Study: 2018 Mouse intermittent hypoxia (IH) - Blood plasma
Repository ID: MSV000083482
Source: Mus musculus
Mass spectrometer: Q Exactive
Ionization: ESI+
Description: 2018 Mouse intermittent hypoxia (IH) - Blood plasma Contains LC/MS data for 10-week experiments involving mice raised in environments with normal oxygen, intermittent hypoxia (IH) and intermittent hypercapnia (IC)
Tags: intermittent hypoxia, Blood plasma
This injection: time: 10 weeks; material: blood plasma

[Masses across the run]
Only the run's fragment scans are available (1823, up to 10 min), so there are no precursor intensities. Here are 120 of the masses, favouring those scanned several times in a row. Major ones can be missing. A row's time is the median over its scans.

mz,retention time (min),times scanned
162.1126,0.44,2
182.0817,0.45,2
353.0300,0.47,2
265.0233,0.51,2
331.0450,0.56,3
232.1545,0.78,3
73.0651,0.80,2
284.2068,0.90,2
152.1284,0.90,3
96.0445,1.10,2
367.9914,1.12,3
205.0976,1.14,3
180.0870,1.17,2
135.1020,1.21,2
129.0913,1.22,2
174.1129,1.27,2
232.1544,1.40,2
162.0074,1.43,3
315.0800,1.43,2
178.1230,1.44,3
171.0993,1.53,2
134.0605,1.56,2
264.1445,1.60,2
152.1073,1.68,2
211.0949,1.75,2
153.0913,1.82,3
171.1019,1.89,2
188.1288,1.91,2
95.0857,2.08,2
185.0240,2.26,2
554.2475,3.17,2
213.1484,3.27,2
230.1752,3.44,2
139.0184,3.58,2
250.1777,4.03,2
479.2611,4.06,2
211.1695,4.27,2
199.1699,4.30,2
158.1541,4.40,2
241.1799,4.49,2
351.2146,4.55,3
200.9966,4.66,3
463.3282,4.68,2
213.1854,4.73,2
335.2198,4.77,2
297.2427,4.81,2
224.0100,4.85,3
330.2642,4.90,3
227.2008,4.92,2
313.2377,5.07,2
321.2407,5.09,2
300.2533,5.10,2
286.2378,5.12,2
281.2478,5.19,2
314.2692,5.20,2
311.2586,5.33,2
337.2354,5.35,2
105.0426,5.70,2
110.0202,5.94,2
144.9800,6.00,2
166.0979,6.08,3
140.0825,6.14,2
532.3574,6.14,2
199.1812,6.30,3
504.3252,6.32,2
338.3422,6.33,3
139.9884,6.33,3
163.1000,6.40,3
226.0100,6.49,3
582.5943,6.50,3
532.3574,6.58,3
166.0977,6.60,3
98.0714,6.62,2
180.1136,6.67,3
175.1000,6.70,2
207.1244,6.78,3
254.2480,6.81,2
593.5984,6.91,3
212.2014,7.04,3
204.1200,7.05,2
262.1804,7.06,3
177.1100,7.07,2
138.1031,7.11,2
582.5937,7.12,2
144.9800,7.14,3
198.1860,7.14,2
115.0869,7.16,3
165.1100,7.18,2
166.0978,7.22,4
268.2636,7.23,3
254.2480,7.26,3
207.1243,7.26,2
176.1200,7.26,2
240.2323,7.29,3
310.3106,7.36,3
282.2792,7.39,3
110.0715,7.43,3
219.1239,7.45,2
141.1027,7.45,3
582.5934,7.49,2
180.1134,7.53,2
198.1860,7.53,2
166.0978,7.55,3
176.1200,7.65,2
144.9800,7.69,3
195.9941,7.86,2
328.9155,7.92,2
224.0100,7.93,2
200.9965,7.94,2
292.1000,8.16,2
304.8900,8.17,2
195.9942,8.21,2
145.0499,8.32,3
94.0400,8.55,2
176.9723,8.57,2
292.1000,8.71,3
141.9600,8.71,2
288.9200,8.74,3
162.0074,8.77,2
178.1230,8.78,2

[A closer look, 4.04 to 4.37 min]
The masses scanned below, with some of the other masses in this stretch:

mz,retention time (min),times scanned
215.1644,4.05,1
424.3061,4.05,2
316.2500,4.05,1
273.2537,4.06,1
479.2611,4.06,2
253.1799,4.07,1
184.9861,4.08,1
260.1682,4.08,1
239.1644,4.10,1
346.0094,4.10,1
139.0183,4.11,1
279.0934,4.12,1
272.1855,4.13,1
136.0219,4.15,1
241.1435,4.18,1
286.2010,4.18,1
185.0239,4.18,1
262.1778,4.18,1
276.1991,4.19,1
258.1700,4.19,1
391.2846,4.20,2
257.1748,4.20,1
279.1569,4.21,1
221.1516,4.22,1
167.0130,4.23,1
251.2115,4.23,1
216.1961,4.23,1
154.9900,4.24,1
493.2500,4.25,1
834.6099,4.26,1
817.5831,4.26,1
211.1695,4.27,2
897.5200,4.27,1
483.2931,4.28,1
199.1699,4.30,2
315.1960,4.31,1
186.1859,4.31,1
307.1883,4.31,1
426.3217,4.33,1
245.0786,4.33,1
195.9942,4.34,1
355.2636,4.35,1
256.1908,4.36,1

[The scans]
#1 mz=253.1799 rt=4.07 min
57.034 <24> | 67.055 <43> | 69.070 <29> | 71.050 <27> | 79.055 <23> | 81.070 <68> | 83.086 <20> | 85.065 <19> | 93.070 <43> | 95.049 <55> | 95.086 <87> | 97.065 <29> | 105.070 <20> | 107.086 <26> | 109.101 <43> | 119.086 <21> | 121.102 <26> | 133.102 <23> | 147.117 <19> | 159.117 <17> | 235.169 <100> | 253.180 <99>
Ion formula C15H25O3+; adduct and structure open. Estimated probability 1.00.
Peaks:
  57.034 C3H5O+
  67.055 C5H7+
  69.070 C5H9+
  71.050 C4H7O+
  79.055 C6H7+
  81.070 C6H9+
  83.086 C6H11+
  85.065 C5H9O+
  93.070 C7H9+
  95.049 C6H7O+
  95.086 C7H11+
  97.065 C6H9O+
  105.070 C8H9+
  107.086 C8H11+
  109.101 C8H13+
  119.086 C9H11+
  121.102 C9H13+
  133.102 C10H13+
  147.117 C11H15+
  159.117 C12H15+
  235.169 C15H23O2+ loss of H2O
  253.180 C15H25O3+ (precursor)

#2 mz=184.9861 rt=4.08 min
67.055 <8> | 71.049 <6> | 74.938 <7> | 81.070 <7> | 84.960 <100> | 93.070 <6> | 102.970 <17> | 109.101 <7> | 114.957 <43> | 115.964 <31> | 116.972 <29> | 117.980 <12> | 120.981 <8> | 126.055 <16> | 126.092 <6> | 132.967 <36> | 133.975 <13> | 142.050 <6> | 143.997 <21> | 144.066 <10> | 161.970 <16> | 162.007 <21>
No confident match or formula.

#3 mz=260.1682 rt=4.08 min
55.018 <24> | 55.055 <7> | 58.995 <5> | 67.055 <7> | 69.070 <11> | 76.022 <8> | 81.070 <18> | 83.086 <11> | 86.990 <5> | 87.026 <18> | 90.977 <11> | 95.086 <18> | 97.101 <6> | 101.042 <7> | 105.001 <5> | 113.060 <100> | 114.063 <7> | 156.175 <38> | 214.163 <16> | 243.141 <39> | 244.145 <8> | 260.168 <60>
Ion C13H26NO2S+, likely [M+H]+ of C13H25NO2S; structure open. Estimated probability 0.99. Likely class: Carboxylic acids and derivatives.
Ranked candidates for C13H25NO2S [M+H]+:
  2-nonyl-1,3-thiazolidine-4-carboxylic acid, CCCCCCCCCC1NC(C(=O)O)CS1: 43%
  not listed: 57%
Peaks:
  55.018 C3H3O+
  55.055 C4H7+
  58.995 C2H3S+
  67.055 C5H7+
  69.070 C5H9+
  76.022 C2H6NS+
  81.070 C6H9+
  83.086 C6H11+
  86.990 C3H3OS+
  87.026 C4H7S+
  95.086 C7H11+
  97.101 C7H13+
  101.042 C5H9S+
  105.001 C3H5O2S+
  113.060 C6H9O2+
  156.175 C10H22N+
  214.163 C12H24NS+ loss of CH2O2
  243.141 C13H23O2S+ loss of NH3
  260.168 C13H26NO2S+ (precursor)

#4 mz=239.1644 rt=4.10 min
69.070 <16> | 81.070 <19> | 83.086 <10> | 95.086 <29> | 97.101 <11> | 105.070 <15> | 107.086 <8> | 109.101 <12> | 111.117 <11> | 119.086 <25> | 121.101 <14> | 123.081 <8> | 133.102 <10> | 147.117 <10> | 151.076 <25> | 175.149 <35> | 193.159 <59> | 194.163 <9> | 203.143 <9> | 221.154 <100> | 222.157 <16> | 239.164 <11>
C14H22O3, [M+H]+: 3,4-Dimethyl-5-pentyl-2-furanpropanoic acid or an isomer (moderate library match). C(CC(=O)O)c1oc(CCCCC)c(C)c1C.
Peaks:
  69.070 C5H9+
  81.070 C6H9+
  95.086 C7H11+
  105.070 C8H9+
  107.086 C8H11+
  109.101 C8H13+
  119.086 C9H11+
  123.081 C8H11O+
  133.102 C10H13+
  147.117 C11H15+ loss of C3H8O3
  151.076 C9H11O2+ loss of C5H12O
  175.149 C13H19+ loss of CH2O2 + H2O
  193.159 C13H21O+ loss of CH2O2
  203.143 C14H19O+ loss of 2 H2O
  221.154 C14H21O2+ loss of H2O
  239.164 C14H23O3+ (precursor)

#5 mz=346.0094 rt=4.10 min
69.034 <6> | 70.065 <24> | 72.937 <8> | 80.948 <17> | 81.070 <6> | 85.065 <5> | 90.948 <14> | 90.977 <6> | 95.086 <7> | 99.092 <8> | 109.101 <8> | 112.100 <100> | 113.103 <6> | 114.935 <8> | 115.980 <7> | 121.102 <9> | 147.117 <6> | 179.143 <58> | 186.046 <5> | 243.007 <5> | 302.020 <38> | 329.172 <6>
Probably not a sample metabolite as such: iron adduct ion, FeC10H14N2O8+. This scan alone may not settle the call. Estimated probability 0.69.

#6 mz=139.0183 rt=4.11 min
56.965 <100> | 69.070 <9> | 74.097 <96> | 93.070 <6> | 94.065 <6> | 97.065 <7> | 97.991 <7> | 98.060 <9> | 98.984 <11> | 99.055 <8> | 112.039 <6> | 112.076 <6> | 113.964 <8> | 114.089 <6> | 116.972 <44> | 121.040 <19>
Unassigned.

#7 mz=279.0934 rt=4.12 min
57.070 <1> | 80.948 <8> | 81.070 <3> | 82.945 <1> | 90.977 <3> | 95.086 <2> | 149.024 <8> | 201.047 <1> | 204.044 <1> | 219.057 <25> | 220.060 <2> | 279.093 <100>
Ion formula C18H16OP+; adduct and structure open.

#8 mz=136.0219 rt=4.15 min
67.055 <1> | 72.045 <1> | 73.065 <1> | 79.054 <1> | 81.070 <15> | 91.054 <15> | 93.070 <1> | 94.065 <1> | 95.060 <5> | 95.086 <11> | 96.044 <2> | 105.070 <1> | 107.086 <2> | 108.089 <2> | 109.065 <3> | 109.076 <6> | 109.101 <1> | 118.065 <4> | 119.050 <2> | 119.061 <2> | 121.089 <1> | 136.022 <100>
Ion formula probably C7H6NS+. The call may need more than this one scan.

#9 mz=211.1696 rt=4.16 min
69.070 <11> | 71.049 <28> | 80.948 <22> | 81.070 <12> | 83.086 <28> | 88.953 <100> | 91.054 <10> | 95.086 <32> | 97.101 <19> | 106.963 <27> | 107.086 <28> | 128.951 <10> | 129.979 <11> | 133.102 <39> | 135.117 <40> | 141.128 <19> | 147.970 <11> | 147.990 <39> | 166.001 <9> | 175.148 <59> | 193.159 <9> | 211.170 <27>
Ion formula C13H23O2+; adduct and structure open. Estimated probability 0.99.
Peaks:
  69.070 C5H9+
  71.049 C4H7O+
  81.070 C6H9+
  83.086 C6H11+
  91.054 C7H7+
  95.086 C7H11+
  97.101 C7H13+
  107.086 C8H11+
  133.102 C10H13+
  135.117 C10H15+ loss of C3H8O2
  141.128 C9H17O+ loss of C4H6O
  175.148 C13H19+ loss of 2 H2O
  193.159 C13H21O+ loss of H2O
  211.170 C13H23O2+ (precursor)

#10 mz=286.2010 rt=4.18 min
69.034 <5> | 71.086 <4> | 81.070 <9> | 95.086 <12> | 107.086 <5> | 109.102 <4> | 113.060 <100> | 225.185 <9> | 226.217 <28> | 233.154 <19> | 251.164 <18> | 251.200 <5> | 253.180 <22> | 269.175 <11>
Ion formula C15H28NO4+; adduct and structure open. Estimated probability 1.00.
Peaks:
  69.034 C4H5O+
  71.086 C5H11+
  81.070 C6H9+
  95.086 C7H11+
  107.086 C8H11+
  109.102 C8H13+
  113.060 C6H9O2+
  225.185 C14H25O2+ loss of CH3NO2
  233.154 C15H21O2+ loss of 2 H2O + NH3
  251.164 C15H23O3+ loss of H2O + NH3
  269.175 C15H25O4+ loss of NH3

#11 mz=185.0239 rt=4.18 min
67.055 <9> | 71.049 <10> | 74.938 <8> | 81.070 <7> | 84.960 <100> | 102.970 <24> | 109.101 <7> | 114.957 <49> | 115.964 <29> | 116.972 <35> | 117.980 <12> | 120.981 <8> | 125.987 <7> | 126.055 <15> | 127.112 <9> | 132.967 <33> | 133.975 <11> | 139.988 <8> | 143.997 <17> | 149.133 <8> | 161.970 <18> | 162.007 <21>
Reads as inorganic or metal-containing ion. Estimated probability 0.80.

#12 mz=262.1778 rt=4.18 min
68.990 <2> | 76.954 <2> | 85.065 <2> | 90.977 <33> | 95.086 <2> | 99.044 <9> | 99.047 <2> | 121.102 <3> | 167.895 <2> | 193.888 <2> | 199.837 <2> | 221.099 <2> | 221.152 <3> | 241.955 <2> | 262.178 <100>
Ion formula C14H25NNaO2+; adduct and structure open. Another ion of the same compound would help confirm this.

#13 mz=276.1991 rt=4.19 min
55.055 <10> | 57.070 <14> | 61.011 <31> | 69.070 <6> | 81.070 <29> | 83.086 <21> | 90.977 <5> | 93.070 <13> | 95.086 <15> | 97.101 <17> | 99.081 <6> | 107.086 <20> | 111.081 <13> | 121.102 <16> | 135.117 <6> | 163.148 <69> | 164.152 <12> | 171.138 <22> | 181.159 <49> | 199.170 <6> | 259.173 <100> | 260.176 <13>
Ranked ion formulas (unconfirmed): C14H30NO2S+ 0.79. If right, neutral C14H29NO2S, [M+H]+. If C14H30NO2S+: fragments: 259.173 C14H27O2S+, 199.170 C12H23O2+, 181.159 C12H21O+, 171.138 C10H19O2+, 163.148 C12H19+, 135.117 C10H15+, 121.102 C9H13+, 111.081 C7H11O+, 107.086 C8H11+, 99.081 C6H11O+, 97.101 C7H13+, 95.086 C7H11+, 93.070 C7H9+, 83.086 C6H11+, 81.070 C6H9+, 69.070 C5H9+, 61.011 C2H5S+, 57.070 C4H9+, 55.055 C4H7+. Mass differences fit NH3 to 259.173.

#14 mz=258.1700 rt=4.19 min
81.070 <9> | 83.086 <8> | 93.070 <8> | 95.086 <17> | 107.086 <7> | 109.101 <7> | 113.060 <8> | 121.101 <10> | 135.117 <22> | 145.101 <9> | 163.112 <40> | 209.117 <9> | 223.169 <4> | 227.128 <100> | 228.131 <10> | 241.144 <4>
Ion C13H24NO4+, likely [M+NH4]+ of C13H20O4; structure open. Estimated probability 0.97.
Peaks:
  81.070 C6H9+
  83.086 C6H11+
  93.070 C7H9+
  95.086 C7H11+
  107.086 C8H11+
  109.101 C8H13+
  113.060 C6H9O2+
  121.101 C9H13+
  135.117 C10H15+
  145.101 C11H13+
  163.112 C11H15O+
  209.117 C12H17O3+
  227.128 C12H19O4+ loss of CH5N
  241.144 C13H21O4+ loss of NH3

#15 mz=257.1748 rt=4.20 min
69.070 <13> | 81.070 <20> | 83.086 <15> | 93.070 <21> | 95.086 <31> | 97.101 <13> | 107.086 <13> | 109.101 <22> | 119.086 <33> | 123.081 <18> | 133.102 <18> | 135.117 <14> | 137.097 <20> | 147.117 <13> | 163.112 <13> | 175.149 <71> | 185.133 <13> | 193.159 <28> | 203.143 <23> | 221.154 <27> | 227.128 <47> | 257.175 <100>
Tentatively the lipid FA 14:2;O2 (C14H24O4, [M+H]+). Estimated probability 0.64.
Peaks:
  69.070 C5H9+
  81.070 C6H9+
  83.086 C6H11+
  93.070 C7H9+
  95.086 C7H11+
  97.101 C7H13+
  107.086 C8H11+
  109.101 C8H13+
  119.086 C9H11+
  123.081 C8H11O+
  133.102 C10H13+
  135.117 C10H15+
  137.097 C9H13O+
  147.117 C11H15+
  163.112 C11H15O+
  175.149 C13H19+
  185.133 C14H17+
  193.159 C13H21O+ loss of CH2O2 + H2O
  203.143 C14H19O+ loss of 3 H2O
  221.154 C14H21O2+ loss of 2 H2O
  227.128 C12H19O4+ loss of C2H6
  257.175 C14H25O4+ (precursor)

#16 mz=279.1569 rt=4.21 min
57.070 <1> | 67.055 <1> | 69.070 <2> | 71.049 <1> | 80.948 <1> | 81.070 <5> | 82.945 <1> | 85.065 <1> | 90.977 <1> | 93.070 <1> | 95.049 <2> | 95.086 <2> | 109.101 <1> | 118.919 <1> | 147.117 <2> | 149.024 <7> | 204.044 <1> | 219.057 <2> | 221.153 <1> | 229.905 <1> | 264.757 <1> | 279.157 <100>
Elutes with scan 15, and the two masses fit one molecule, C14H24O4, as [M+H]+ there and [M+Na]+ here. That would make the ion C14H24NaO4+.
Peaks:
  57.070 C4H9+
  67.055 C5H7+
  69.070 C5H9+
  71.049 C4H7O+
  81.070 C6H9+
  85.065 C5H9O+
  93.070 C7H9+
  95.049 C6H7O+
  95.086 C7H11+
  109.101 C8H13+
  147.117 C11H15+
  221.153 C12H22NaO2+ loss of C2H2O2
  279.157 C14H24NaO4+ (precursor)

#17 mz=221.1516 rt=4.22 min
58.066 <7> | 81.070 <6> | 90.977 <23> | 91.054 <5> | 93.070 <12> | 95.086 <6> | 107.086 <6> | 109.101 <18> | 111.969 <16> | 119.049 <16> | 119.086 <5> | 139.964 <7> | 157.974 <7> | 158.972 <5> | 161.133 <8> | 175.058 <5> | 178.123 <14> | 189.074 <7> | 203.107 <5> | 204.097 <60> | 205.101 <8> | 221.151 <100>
Ion formula probably C12H22NaO2+.

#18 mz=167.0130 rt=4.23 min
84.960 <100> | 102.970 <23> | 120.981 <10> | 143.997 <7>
Reads as inorganic or metal-containing ion. Estimated probability 0.80.

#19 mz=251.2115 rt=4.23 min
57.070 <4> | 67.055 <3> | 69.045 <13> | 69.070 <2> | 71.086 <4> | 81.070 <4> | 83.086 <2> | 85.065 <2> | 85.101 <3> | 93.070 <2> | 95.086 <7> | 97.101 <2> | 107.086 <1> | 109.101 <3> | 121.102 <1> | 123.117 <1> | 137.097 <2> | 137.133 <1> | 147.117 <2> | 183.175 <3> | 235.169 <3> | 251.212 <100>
Ion C15H27N2O+, likely [M+H]+ of C15H26N2O; structure open. This scan alone may not settle the call. Estimated probability 0.85.
Ranked candidates for C15H26N2O [M+H]+:
  1-imidazol-1-yldodecan-3-one, CCCCCCCCCC(=O)CCn1ccnc1: 43%
  not listed: 57%
Peaks:
  57.070 C4H9+
  67.055 C5H7+
  69.045 C3H5N2+
  69.070 C5H9+
  71.086 C5H11+
  81.070 C6H9+
  83.086 C6H11+
  85.065 C5H9O+
  85.101 C6H13+
  93.070 C7H9+
  95.086 C7H11+
  97.101 C7H13+
  107.086 C8H11+
  109.101 C8H13+
  121.102 C9H13+
  123.117 C9H15+
  137.097 C9H13O+
  137.133 C10H17+
  147.117 C11H15+
  183.175 C12H23O+ loss of C3H4N2
  251.212 C15H27N2O+ (precursor)

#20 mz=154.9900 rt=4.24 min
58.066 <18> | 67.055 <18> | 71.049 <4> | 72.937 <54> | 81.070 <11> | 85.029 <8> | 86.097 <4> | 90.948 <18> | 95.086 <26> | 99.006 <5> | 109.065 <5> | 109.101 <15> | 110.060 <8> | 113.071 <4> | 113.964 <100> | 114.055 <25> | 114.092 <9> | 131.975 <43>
Probably not a sample metabolite as such: iron adduct ion, FeC4H7N2O+. Estimated probability 0.95.

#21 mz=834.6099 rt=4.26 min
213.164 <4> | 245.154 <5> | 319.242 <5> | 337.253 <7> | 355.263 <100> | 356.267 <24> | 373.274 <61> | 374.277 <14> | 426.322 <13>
Ion formula C48H84NO10+; adduct and structure open. Estimated probability 0.95.
Peaks:
  213.164 C16H21+
  245.154 C16H21O2+
  319.242 C24H31+
  337.253 C24H33O+
  355.263 C24H35O2+
  373.274 C24H37O3+
  426.322 C24H44NO5+

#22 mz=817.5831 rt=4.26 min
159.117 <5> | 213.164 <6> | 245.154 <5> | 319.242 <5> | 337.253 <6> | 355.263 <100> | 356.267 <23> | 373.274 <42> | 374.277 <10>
Ion formula C48H81O10+; adduct and structure open. Estimated probability 1.00. Likely class: Steroids and steroid derivatives.
Peaks:
  159.117 C12H15+
  213.164 C16H21+
  245.154 C16H21O2+
  319.242 C24H31+
  337.253 C24H33O+
  355.263 C24H35O2+
  373.274 C24H37O3+

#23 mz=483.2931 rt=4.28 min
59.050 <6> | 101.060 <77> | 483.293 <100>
Ranked ion formulas (unconfirmed): C24H44NaO8+ 0.25. Low-mass fragments fit 101.060 C5H9O2+, 59.050 C3H7O+.

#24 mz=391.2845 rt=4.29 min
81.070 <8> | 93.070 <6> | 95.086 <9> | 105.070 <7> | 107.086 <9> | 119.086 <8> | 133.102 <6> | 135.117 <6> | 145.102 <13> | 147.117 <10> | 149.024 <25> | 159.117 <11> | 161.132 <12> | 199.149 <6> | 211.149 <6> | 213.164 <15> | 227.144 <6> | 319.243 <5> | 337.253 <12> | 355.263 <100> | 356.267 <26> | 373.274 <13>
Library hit: cholic acid; C24H40O5; [M+H-H2O]+; CC(CCC(=O)O)C1CCC2C3C(O)CC4CC(O)CCC4(C)C3CC(O)C12C. A positional isomer or stereoisomer could give the same spectrum. Belongs to Lipids and lipid-like molecules / Steroids and steroid derivatives.
Peaks:
  81.070 C6H9+
  93.070 C7H9+
  95.086 C7H11+
  105.070 C8H9+
  107.086 C8H11+
  119.086 C9H11+
  133.102 C10H13+
  135.117 C10H15+
  145.102 C11H13+
  147.117 C11H15+
  149.024 C8H5O3+
  159.117 C12H15+
  161.132 C12H17+
  199.149 C15H19+
  213.164 C16H21+
  319.243 C24H31+
  337.253 C24H33O+ loss of 3 H2O
  355.263 C24H35O2+ loss of 2 H2O
  373.274 C24H37O3+ loss of H2O

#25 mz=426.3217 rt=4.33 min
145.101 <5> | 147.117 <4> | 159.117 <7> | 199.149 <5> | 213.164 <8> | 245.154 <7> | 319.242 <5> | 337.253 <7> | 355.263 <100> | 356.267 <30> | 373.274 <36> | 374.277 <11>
Neutral formula C24H40O5 ([M+NH4]+); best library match cholic acid, SMILES CC(CCC(=O)O)C1CCC2C3C(O)CC4CC(O)CCC4(C)C3CC(O)C12C. No standard was run, so an isomer is possible. Belongs to Lipids and lipid-like molecules / Steroids and steroid derivatives.
Peaks:
  145.101 C11H13+
  147.117 C11H15+
  159.117 C12H15+
  199.149 C15H19+
  213.164 C16H21+
  337.253 C24H33O+
  355.263 C24H35O2+
  373.274 C24H37O3+ loss of 2 H2O + NH3

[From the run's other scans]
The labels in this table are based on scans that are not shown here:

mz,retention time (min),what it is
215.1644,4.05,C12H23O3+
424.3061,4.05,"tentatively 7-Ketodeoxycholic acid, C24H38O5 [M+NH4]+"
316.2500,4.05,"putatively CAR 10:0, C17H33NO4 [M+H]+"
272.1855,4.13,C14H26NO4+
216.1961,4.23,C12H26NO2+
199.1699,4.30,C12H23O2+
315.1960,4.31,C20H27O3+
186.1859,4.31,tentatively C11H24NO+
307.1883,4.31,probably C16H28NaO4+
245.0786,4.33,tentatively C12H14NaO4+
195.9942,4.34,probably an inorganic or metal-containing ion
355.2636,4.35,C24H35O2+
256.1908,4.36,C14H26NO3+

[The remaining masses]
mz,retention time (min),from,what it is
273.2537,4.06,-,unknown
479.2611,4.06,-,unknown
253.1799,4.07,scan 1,C15H25O3+
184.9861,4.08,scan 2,unknown
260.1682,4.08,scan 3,probably C13H25NO2S [M+H]+
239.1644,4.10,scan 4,"tentatively 3,4-Dimethyl-5-pentyl-2-furanpropanoic acid or an isomer, C14H22O3 [M+H]+"
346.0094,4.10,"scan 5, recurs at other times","probably an iron adduct ion (perhaps background, or a peak's tail)"
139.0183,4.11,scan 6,unknown
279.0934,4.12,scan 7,probably C18H16OP+
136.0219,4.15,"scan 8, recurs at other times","tentatively C7H6NS+ (perhaps background, or a peak's tail)"
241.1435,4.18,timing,probably [M+H]+ of the molecule that gives 258.1700 (C13H20O4)
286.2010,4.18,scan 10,C15H28NO4+
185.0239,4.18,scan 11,probably an inorganic or metal-containing ion
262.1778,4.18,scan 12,probably C14H25NNaO2+
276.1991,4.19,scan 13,unknown
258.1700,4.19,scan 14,probably C13H20O4 [M+NH4]+
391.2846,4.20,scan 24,"putatively cholic acid, C24H40O5 [M+H-H2O]+"
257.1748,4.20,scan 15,"tentatively FA 14:2;O2, C14H24O4 [M+H]+"
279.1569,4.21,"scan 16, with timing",probably [M+Na]+ of the molecule that gives 257.1748 (tentatively FA 14:2;O2)
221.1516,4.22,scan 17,tentatively C12H22NaO2+
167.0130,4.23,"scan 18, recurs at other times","probably an inorganic or metal-containing ion (perhaps background, or a peak's tail)"
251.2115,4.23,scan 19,probably C15H26N2O [M+H]+
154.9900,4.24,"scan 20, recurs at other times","probably an iron adduct ion (perhaps background, or a peak's tail)"
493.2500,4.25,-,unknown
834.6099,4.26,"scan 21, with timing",probably [2M+NH4]+ of the molecule that gives 426.3217 (putatively cholic acid)
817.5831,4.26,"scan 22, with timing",probably [2M+H]+ of the molecule that gives 426.3217 (putatively cholic acid)
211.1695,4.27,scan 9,C13H23O2+
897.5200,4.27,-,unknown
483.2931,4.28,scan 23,unknown
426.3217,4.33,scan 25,"putatively cholic acid, C24H40O5 [M+NH4]+"

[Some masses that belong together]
- At 4.19 min, 2 masses probably come from one molecule, C13H20O4: 258.1700 [M+NH4]+ and 241.1435 [M+H]+.
- At 4.20 min, 2 masses probably come from one molecule, tentatively FA 14:2;O2 (C14H24O4): 257.1748 [M+H]+ and 279.1569 [M+Na]+.
- At 4.33 min, 3 masses probably come from one molecule, putatively cholic acid (C24H40O5): 426.3217 [M+NH4]+, 817.5831 [2M+H]+ and 834.6099 [2M+NH4]+.